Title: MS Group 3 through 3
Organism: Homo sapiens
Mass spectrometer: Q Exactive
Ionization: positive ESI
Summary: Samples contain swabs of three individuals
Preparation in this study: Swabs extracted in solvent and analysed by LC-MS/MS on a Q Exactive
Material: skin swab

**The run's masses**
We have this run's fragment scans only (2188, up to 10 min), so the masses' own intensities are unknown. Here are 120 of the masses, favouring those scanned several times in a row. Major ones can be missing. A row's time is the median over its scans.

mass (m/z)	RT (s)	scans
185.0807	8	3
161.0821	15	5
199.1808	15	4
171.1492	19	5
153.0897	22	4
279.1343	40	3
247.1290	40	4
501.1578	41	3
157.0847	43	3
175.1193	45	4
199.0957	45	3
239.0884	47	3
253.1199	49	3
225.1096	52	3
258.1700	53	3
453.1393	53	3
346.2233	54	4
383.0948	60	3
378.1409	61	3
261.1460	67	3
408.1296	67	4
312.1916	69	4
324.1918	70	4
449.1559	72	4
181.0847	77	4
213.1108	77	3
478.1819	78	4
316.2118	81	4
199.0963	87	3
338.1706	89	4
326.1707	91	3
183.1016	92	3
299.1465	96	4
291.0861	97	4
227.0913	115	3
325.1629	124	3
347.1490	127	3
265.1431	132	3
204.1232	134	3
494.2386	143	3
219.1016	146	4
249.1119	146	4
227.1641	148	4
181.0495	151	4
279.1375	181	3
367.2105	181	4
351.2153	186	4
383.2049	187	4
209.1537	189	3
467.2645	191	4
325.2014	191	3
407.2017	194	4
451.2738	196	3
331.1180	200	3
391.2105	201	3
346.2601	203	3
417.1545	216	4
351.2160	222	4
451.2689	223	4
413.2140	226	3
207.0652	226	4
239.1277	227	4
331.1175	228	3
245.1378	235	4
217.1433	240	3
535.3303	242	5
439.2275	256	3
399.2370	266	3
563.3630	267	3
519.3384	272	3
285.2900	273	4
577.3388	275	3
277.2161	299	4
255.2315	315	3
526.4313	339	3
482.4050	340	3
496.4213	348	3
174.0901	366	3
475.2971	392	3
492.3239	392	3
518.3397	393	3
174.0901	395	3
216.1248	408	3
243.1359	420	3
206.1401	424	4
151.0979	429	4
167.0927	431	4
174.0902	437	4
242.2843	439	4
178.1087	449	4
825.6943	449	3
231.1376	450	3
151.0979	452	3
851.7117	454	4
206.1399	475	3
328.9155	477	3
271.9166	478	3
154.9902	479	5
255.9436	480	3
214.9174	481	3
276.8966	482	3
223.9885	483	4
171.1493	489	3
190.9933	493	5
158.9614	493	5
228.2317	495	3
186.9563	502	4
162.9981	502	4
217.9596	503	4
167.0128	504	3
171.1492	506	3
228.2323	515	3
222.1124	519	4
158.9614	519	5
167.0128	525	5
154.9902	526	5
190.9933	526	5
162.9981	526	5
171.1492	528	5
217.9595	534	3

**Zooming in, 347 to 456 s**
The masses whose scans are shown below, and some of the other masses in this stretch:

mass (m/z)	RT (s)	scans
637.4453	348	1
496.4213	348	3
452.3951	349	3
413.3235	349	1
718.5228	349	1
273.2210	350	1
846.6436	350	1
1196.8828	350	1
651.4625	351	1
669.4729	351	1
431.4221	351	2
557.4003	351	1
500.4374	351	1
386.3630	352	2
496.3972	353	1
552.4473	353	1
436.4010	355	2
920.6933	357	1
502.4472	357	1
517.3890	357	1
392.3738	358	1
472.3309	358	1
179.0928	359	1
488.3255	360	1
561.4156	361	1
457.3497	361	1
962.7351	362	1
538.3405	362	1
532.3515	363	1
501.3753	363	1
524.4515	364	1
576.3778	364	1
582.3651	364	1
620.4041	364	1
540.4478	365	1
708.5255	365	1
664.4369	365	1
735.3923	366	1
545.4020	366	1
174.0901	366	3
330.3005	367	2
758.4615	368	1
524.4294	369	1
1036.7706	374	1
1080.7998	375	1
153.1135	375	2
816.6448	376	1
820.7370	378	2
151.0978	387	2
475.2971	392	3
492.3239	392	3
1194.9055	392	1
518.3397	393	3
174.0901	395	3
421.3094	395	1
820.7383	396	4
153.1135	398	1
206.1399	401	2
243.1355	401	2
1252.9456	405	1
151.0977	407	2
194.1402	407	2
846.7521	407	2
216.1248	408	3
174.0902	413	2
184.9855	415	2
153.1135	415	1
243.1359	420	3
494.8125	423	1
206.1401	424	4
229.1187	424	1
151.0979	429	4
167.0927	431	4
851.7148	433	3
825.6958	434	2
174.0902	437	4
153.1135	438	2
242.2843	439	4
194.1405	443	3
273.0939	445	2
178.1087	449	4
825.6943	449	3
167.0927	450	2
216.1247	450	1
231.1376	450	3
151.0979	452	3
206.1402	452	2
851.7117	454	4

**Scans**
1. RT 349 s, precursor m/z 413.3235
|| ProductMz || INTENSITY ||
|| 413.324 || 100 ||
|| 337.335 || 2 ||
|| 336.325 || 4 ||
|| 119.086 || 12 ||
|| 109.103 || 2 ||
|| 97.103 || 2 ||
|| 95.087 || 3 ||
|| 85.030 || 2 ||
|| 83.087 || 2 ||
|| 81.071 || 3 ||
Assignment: The ion is C22H46NaO5+. Another ion of the same compound would help confirm this.

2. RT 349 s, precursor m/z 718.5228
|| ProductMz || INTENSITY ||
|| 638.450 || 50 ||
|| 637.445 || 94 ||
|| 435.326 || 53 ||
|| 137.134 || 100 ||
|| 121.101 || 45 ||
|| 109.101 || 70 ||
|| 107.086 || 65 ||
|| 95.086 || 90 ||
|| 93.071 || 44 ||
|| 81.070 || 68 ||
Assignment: Best ion formula, uncertain: C42H72NO8+.

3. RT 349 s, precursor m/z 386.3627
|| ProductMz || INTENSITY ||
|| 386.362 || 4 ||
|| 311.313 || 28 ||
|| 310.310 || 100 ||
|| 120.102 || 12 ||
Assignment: Ion C23H48NO3+, likely [M+H]+ of C23H47NO3; structure open.
Peak assignments: 386.362 C23H48NO3+ (precursor); 310.310 C20H40NO+ (loss of C3H8O2); 120.102 C5H14NO2+
Possible structures for C23H47NO3 [M+H]+ (probability): N-[2-(2-methoxyethoxy)ethyl]octadecanamide, CCCCCCCCCCCCCCCCCC(=O)NCCOCCOC 25%; something else 75%

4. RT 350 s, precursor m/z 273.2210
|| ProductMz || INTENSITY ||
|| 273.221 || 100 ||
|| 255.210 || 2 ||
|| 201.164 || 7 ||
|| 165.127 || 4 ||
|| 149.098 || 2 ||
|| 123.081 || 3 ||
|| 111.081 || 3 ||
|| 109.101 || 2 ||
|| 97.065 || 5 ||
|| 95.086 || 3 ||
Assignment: Ion C19H29O+, likely [M+H]+ of C19H28O; structure open.
Peak assignments: 273.221 C19H29O+ (precursor); 255.210 C19H27+ (loss of H2O); 201.164 C15H21+ (loss of C4H8O); 165.127 C11H17O+ (loss of C8H12); 111.081 C7H11O+ (loss of C12H18); 109.101 C8H13+ (loss of C11H16O); 97.065 C6H9O+ (loss of C13H20); 95.086 C7H11+ (loss of C12H18O)

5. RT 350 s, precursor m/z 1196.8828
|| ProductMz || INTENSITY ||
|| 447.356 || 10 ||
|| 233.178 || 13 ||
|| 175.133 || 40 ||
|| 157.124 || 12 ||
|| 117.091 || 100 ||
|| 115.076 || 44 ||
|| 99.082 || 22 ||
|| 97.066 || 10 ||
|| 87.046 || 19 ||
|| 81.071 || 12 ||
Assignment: By mass alone: 117.091 C6H13O2+, 115.076 C6H11O2+.

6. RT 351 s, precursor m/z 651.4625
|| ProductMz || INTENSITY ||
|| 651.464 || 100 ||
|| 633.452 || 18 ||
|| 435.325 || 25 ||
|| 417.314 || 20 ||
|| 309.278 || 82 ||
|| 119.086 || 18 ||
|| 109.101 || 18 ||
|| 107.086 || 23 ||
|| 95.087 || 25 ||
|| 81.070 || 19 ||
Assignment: Precursor loses H2O to 633.452. By mass alone: 119.086 C9H11+, 109.101 C8H13+, 107.086 C8H11+, 81.070 C6H9+.

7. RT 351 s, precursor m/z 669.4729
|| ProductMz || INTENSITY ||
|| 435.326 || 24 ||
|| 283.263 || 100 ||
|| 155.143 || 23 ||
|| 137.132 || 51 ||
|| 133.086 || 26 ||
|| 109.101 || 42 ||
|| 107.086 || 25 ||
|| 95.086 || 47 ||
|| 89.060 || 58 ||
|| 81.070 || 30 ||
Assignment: By mass alone: 155.143 C10H19O+, 137.132 C10H17+, 133.086 C6H13O3+, 109.101 C8H13+, 107.086 C8H11+, 95.086 C7H11+, 89.060 C4H9O2+, 81.070 C6H9+.

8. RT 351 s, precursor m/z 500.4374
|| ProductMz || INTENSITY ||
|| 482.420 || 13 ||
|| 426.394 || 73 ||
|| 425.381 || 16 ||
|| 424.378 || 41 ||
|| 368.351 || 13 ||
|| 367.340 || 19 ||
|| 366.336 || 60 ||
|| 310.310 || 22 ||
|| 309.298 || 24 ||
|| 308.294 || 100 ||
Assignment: No confident match or formula.

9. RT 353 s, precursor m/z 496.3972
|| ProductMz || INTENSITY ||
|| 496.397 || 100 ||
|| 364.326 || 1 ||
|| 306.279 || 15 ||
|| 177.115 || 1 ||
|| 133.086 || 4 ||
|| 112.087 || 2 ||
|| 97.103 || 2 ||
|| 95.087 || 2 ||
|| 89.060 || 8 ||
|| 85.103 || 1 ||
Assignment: By mass alone: 133.086 C6H13O3+, 112.087 C5H10N3+, 89.060 C4H9O2+.

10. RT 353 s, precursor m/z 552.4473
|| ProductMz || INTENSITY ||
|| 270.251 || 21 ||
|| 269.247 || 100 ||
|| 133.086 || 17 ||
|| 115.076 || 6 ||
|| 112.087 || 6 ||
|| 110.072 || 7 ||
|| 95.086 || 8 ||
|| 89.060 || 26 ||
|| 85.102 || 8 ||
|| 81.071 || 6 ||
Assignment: By mass alone: 133.086 C6H13O3+, 115.076 C6H11O2+, 95.086 C7H11+, 89.060 C4H9O2+, 85.102 C6H13+. Ranked ion formulas (unconfirmed): C29H62NO8+, score 0.45.

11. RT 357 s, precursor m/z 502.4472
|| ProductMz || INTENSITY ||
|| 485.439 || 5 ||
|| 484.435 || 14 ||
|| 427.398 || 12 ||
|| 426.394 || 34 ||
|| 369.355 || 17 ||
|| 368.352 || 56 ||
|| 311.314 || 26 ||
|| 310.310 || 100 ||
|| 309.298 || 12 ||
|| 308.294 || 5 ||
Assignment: The ion is C29H60NO5+.
Peak assignments: 484.435 C29H58NO4+ (loss of H2O); 426.394 C26H52NO3+ (loss of C3H8O2); 368.352 C23H46NO2+ (loss of C6H14O3); 310.310 C20H40NO+ (loss of C9H20O4)

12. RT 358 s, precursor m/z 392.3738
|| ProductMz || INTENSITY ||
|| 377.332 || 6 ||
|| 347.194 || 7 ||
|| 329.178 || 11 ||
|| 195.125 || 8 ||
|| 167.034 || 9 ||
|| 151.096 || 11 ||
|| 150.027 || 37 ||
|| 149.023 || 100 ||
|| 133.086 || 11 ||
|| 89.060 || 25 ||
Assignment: Best ion formula, uncertain: C22H50NO4+.

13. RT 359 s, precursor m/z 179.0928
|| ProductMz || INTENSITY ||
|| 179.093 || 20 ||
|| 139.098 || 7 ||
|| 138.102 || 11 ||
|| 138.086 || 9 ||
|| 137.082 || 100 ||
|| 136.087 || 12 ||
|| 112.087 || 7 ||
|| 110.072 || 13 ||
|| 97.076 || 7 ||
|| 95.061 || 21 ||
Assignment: The ion is C8H11N4O+.
Peak assignments: 179.093 C8H11N4O+ (precursor); 137.082 C6H9N4+ (loss of C2H2O); 136.087 C7H10N3+ (loss of HNCO); 112.087 C5H10N3+ (loss of C3HNO); 110.072 C5H8N3+ (loss of C3H3NO); 97.076 C5H9N2+ (loss of C3H2N2O); 95.061 C5H7N2+ (loss of C3H4N2O)

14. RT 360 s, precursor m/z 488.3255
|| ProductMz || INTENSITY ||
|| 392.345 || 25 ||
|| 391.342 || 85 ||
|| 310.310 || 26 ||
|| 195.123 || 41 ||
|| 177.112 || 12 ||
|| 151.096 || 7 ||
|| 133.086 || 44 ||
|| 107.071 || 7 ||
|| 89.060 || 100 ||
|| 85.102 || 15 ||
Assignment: The ion is C22H50NO8S+. Likely class: Organic sulfuric acids and derivatives.
Peak assignments: 391.342 C22H47O5+ (loss of H3NO3S); 310.310 C20H40NO+; 195.123 C8H19O5+; 177.112 C8H17O4+; 151.096 C6H15O4+; 133.086 C6H13O3+; 107.071 C4H11O3+; 89.060 C4H9O2+; 85.102 C6H13+

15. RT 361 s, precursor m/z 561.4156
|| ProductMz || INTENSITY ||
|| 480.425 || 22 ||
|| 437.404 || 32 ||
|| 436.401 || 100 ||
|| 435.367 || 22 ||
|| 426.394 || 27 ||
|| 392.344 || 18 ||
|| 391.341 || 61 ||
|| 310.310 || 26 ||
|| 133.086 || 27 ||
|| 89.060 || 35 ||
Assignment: By mass alone: 133.086 C6H13O3+, 89.060 C4H9O2+.

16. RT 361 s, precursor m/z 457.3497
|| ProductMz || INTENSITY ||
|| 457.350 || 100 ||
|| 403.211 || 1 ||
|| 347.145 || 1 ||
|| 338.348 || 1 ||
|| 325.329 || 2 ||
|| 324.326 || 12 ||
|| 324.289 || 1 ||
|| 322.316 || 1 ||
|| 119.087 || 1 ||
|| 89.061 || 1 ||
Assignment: The ion is C24H50NaO6+. Another ion of the same compound would help confirm this.

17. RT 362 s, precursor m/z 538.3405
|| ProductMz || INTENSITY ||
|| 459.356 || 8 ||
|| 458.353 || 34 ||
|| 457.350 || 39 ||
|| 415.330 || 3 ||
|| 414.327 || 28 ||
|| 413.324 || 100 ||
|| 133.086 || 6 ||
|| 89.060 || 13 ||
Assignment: By mass alone: 133.086 C6H13O3+, 89.060 C4H9O2+.

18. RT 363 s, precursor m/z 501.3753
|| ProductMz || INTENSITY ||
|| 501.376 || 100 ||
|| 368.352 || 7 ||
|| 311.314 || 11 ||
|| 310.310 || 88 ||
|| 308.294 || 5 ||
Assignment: The ion is C26H54NaO7+. Another ion of the same compound would help confirm this.

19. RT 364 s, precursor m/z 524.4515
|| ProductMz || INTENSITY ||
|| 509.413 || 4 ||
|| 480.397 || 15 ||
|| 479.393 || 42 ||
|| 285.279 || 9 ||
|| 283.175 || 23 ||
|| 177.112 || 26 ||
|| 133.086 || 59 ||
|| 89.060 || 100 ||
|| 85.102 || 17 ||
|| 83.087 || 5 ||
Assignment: Ion C28H62NO7+, likely [M+NH4]+ of C28H58O7; structure open.
Peak assignments: 479.393 C26H55O7+ (loss of C2H7N); 285.279 C18H37O2+; 283.175 C12H27O7+; 85.102 C6H13+
Possible structures for C28H58O7 [M+NH4]+ (probability): CCCCCCCCCCCCCCCCOCCOCCOCCOCCOCCOCCO 44%; something else 56%

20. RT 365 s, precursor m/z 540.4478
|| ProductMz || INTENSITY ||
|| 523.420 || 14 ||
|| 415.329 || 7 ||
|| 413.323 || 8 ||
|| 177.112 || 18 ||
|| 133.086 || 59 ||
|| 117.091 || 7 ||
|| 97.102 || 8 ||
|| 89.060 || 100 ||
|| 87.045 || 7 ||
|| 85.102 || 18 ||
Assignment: [M+NH4]+ of C28H58O8; a weak lead is CCCCCCCCCCCCCCOCCOCCOCCOCCOCCOCCOCCO or something close to it.
Peak assignments: 523.420 C28H59O8+ (loss of NH3); 117.091 C6H13O2+; 97.102 C7H13+; 87.045 C4H7O2+; 85.102 C6H13+

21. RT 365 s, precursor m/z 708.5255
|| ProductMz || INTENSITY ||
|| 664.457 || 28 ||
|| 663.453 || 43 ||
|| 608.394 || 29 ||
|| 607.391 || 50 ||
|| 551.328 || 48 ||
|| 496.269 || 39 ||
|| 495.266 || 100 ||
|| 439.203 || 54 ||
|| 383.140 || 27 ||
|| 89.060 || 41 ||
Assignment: By mass alone: 89.060 C4H9O2+.

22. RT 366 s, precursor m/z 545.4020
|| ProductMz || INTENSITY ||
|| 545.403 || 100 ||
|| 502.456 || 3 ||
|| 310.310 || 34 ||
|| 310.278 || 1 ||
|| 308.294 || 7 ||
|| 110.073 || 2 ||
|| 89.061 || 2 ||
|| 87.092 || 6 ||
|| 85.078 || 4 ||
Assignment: Elutes with scan 20, and together they fit one molecule, C28H58O8, as [M+NH4]+ there and [M+Na]+ here. So this ion is probably C28H58NaO8+.

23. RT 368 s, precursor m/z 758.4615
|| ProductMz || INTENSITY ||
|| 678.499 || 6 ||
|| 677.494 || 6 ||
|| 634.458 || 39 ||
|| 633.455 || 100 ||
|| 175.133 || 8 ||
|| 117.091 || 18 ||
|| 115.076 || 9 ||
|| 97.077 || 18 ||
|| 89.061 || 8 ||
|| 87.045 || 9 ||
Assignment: By mass alone: 117.091 C6H13O2+, 115.076 C6H11O2+, 97.077 C5H9N2+, 87.045 C4H7O2+.

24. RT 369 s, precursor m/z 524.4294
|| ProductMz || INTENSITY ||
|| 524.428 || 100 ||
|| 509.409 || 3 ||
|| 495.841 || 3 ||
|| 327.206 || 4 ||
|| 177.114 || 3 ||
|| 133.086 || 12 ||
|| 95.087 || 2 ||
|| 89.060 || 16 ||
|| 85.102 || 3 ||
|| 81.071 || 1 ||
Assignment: By mass alone: 133.086 C6H13O3+, 89.060 C4H9O2+.

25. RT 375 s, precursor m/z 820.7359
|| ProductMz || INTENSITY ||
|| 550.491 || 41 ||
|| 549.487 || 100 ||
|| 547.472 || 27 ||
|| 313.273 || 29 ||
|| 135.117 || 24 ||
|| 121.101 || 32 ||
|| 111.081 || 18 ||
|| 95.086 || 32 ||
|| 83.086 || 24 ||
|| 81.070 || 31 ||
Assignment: triacylglycerol; TG 48:2; C51H94O6; [M+NH4]+.
Peak assignments: 549.487 C35H65O4+; 547.472 C35H63O4+; 313.273 C19H37O3+; 135.117 C10H15+; 111.081 C7H11O+; 95.086 C7H11+; 83.086 C6H11+; 81.070 C6H9+

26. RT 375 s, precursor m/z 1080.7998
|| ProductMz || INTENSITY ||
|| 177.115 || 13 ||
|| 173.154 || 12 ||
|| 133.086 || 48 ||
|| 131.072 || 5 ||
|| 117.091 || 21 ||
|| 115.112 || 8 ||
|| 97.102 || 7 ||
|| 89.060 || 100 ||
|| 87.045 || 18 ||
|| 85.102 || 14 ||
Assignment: Ion C54H114NO19+, likely [M+NH4]+ of C54H110O19; structure open.
Peak assignments: 177.115 C11H15NO+•; 173.154 C10H21O2+; 133.086 C6H13O3+; 117.091 C6H13O2+; 115.112 C7H15O+; 97.102 C7H13+; 89.060 C4H9O2+; 87.045 C4H7O2+; 85.102 C6H13+
Possible structures for C54H110O19 [M+NH4]+ (probability): CCCCCCCCCCCCCCCCCCOCCOCCOCCOCCOCCOCCOCCOCCOCCOCCOCCOCCOCCOCCOCCOCCOCCOCCO 48%; something else 52%

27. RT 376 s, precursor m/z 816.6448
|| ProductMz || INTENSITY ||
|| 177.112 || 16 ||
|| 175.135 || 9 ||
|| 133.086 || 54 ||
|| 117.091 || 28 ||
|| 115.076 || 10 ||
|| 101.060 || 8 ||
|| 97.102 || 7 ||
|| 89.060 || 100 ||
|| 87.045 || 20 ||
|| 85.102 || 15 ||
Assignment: Ion C42H90NO13+, likely [M+NH4]+ of C42H86O13; structure open. Likely class: Organooxygen compounds.
Peak assignments: 177.112 C8H17O4+; 133.086 C6H13O3+; 117.091 C6H13O2+; 115.076 C6H11O2+; 101.060 C5H9O2+; 97.102 C7H13+; 89.060 C4H9O2+; 87.045 C4H7O2+; 85.102 C6H13+

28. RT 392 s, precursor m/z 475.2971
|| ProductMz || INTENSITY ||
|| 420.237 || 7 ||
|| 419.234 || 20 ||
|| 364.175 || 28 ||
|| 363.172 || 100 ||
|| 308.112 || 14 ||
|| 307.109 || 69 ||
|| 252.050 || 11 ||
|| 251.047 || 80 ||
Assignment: Ion C28H44O4P+, likely [M+H]+ of C28H43O4P; structure open.
Peak assignments: 419.234 C24H36O4P+ (loss of C4H8); 363.172 C20H28O4P+ (loss of C8H16); 307.109 C16H20O4P+ (loss of C12H24); 251.047 C12H12O4P+

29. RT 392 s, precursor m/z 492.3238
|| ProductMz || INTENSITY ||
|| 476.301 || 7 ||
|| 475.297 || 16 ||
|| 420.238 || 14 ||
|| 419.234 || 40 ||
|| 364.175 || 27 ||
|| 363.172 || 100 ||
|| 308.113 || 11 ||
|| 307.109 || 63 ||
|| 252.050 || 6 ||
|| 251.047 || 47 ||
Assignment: Elutes with scan 28, and together they fit one molecule, C28H43O4P, as [M+H]+ there and [M+NH4]+ here. Tentatively bis(2,4-ditert-butylphenyl) hydrogen phosphate, CC(C)(C)c1ccc(OP(=O)(O)Oc2ccc(C(C)(C)C)cc2C(C)(C)C)c(C(C)(C)C)c1 (C28H43O4P, [M+NH4]+).
Peak assignments: 475.297 C28H44O4P+ (loss of NH3); 419.234 C24H36O4P+ (loss of C4H11N); 363.172 C20H28O4P+ (loss of C8H19N); 307.109 C16H20O4P+ (loss of C12H27N); 251.047 C12H12O4P+
Possible structures for C28H43O4P [M+NH4]+ (probability): bis(2,4-ditert-butylphenyl) hydrogen phosphate, CC(C)(C)c1ccc(OP(=O)(O)Oc2ccc(C(C)(C)C)cc2C(C)(C)C)c(C(C)(C)C)c1 64%; bis(2,6-ditert-butylphenyl) hydrogen phosphate, CC(C)(C)c1cccc(C(C)(C)C)c1OP(=O)(O)Oc1c(C(C)(C)C)cccc1C(C)(C)C 4%; bis(3,5-ditert-butylphenyl) hydrogen phosphate, CC(C)(C)c1cc(OP(=O)(O)Oc2cc(C(C)(C)C)cc(C(C)(C)C)c2)cc(C(C)(C)C)c1 3%; something else 29%

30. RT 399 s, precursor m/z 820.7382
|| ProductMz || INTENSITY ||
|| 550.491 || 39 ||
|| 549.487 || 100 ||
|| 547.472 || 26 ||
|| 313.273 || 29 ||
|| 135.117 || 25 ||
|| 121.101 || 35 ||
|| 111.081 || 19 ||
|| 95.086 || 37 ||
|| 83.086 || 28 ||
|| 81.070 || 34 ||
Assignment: Level 3: TG 48:2 | C51H94O6 | [M+NH4]+.
Peak assignments: 549.487 C35H65O4+; 547.472 C35H63O4+; 313.273 C19H37O3+; 135.117 C10H15+; 111.081 C7H11O+; 95.086 C7H11+; 83.086 C6H11+; 81.070 C6H9+

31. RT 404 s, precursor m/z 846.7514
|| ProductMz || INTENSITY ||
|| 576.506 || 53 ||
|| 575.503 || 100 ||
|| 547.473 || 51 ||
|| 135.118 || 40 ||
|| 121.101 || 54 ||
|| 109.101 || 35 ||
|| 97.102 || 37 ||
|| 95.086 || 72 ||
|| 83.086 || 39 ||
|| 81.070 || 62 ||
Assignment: [M+NH4]+ of TG 50:3, C53H96O6 (rule-based lipid annotation).
Peak assignments: 575.503 C37H67O4+; 547.473 C35H63O4+; 109.101 C8H13+; 97.102 C7H13+; 95.086 C7H11+; 83.086 C6H11+; 81.070 C6H9+

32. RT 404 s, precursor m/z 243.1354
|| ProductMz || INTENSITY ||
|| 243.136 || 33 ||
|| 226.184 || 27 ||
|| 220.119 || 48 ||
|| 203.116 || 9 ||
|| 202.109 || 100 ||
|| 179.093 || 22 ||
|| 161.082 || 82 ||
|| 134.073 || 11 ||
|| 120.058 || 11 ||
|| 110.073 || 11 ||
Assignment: The ion is C12H15N6+. Another ion of the same compound would help confirm this.
Peak assignments: 243.136 C12H15N6+ (precursor); 202.109 C10H12N5+ (loss of C2H3N); 161.082 C8H9N4+ (loss of C4H6N2)

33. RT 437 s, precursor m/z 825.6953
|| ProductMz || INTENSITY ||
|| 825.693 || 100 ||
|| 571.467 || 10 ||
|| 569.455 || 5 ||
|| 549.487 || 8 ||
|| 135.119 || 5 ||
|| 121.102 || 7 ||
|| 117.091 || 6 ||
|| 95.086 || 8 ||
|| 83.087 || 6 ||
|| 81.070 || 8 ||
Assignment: The ion is C51H94NaO6+. Another ion of the same compound would help confirm this.

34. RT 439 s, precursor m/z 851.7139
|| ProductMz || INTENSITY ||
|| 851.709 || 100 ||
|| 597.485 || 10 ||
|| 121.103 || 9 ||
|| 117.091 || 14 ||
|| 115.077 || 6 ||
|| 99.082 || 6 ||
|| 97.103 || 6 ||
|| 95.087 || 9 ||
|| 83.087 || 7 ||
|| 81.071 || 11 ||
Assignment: Best ion formula, uncertain: C53H96NaO6+. Another ion of the same compound would help confirm this.

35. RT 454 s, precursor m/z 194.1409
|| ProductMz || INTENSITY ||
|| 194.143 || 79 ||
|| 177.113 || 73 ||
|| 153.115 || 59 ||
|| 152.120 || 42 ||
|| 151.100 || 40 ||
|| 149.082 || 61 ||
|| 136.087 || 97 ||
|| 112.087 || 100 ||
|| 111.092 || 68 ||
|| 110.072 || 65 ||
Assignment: Precursor loses NH3 to 177.113, C2H7N to 149.082. By mass alone: 149.082 C7H9N4+, 136.087 C7H10N3+, 111.092 C6H11N2+.

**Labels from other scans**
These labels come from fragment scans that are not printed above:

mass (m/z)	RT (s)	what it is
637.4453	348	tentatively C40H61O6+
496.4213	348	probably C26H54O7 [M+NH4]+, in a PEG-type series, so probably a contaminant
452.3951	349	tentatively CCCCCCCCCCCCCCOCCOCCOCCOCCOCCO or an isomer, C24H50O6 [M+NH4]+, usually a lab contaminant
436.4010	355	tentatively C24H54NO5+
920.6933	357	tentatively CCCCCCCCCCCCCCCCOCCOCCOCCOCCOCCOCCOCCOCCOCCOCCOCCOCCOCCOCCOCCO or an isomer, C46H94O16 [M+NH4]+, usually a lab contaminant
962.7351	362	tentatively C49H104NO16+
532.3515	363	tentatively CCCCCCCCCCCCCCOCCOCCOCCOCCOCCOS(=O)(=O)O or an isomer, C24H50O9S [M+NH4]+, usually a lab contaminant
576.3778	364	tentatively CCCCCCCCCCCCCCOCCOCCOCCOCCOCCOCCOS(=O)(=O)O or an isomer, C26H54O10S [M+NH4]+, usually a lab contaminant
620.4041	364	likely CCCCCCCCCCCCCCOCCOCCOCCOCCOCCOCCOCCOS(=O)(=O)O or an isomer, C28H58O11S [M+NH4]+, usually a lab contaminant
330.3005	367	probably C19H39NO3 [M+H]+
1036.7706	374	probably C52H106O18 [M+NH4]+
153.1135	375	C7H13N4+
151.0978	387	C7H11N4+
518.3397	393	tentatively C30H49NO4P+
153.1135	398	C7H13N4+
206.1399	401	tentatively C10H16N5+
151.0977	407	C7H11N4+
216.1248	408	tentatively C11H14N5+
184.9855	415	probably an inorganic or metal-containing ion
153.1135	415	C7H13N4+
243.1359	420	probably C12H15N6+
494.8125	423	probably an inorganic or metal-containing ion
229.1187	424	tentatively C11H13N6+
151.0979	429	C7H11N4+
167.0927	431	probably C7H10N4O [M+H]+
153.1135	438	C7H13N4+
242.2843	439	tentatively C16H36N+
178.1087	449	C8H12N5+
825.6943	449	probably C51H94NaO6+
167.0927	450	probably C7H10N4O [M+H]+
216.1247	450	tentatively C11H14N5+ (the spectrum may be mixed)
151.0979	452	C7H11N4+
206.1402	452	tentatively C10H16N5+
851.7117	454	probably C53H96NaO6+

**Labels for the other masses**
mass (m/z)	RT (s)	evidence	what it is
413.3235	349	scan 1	probably C22H46NaO5+
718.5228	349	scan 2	tentatively C42H72NO8+
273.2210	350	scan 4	probably C19H28O [M+H]+
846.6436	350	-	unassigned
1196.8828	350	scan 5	unassigned
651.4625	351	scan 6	unassigned
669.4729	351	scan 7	unassigned
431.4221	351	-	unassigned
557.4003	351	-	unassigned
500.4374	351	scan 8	unassigned
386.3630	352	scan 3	probably C23H47NO3 [M+H]+
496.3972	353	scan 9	unassigned
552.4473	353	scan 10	unassigned
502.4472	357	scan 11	C29H60NO5+
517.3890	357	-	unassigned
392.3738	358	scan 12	tentatively C22H50NO4+
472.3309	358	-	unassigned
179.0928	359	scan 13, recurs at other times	C8H11N4O+ (perhaps background, or a peak's tail)
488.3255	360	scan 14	C22H50NO8S+
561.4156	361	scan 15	unassigned
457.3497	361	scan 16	probably C24H50NaO6+
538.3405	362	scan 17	unassigned
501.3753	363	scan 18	probably C26H54NaO7+
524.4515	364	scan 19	probably C28H58O7 [M+NH4]+
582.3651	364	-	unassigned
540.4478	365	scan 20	tentatively CCCCCCCCCCCCCCOCCOCCOCCOCCOCCOCCOCCO or an isomer, C28H58O8 [M+NH4]+, usually a lab contaminant
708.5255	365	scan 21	unassigned
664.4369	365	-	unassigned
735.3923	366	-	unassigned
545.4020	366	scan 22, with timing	probably [M+Na]+ of the molecule that gives 540.4478 (tentatively CCCCCCCCCCCCCCOCCOCCOCCOCCOCCOCCOCCO or an isomer), usually a lab contaminant
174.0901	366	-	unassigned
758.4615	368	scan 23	unassigned
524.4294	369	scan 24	unassigned
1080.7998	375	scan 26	probably C54H110O19 [M+NH4]+
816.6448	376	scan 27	probably C42H86O13 [M+NH4]+
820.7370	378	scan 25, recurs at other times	TG 48:2, C51H94O6 [M+NH4]+ (perhaps background, or a peak's tail)
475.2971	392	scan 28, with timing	probably [M+H]+ of the molecule that gives 492.3239 (C28H43O4P), usually a lab contaminant
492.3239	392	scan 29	tentatively bis(2,4-ditert-butylphenyl) hydrogen phosphate, C28H43O4P [M+NH4]+, usually a lab contaminant
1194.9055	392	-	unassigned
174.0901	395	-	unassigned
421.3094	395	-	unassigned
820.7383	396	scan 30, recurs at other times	TG 48:2, C51H94O6 [M+NH4]+ (perhaps background, or a peak's tail)
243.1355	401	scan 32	probably C12H15N6+
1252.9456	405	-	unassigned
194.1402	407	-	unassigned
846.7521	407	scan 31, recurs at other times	TG 50:3, C53H96O6 [M+NH4]+ (perhaps background, or a peak's tail)
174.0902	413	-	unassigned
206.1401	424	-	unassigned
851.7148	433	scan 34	tentatively C53H96NaO6+
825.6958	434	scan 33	probably C51H94NaO6+
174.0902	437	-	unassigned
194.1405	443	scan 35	unassigned
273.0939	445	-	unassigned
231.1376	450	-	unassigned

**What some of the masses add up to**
- At 365 s, 2 masses probably come from one molecule, tentatively CCCCCCCCCCCCCCOCCOCCOCCOCCOCCOCCOCCO or an isomer (C28H58O8), usually a lab contaminant: 540.4478 [M+NH4]+ and 545.4020 [M+Na]+.
- At 392 s, 2 masses probably come from one molecule, tentatively bis(2,4-ditert-butylphenyl) hydrogen phosphate (C28H43O4P), usually a lab contaminant: 492.3239 [M+NH4]+ and 475.2971 [M+H]+.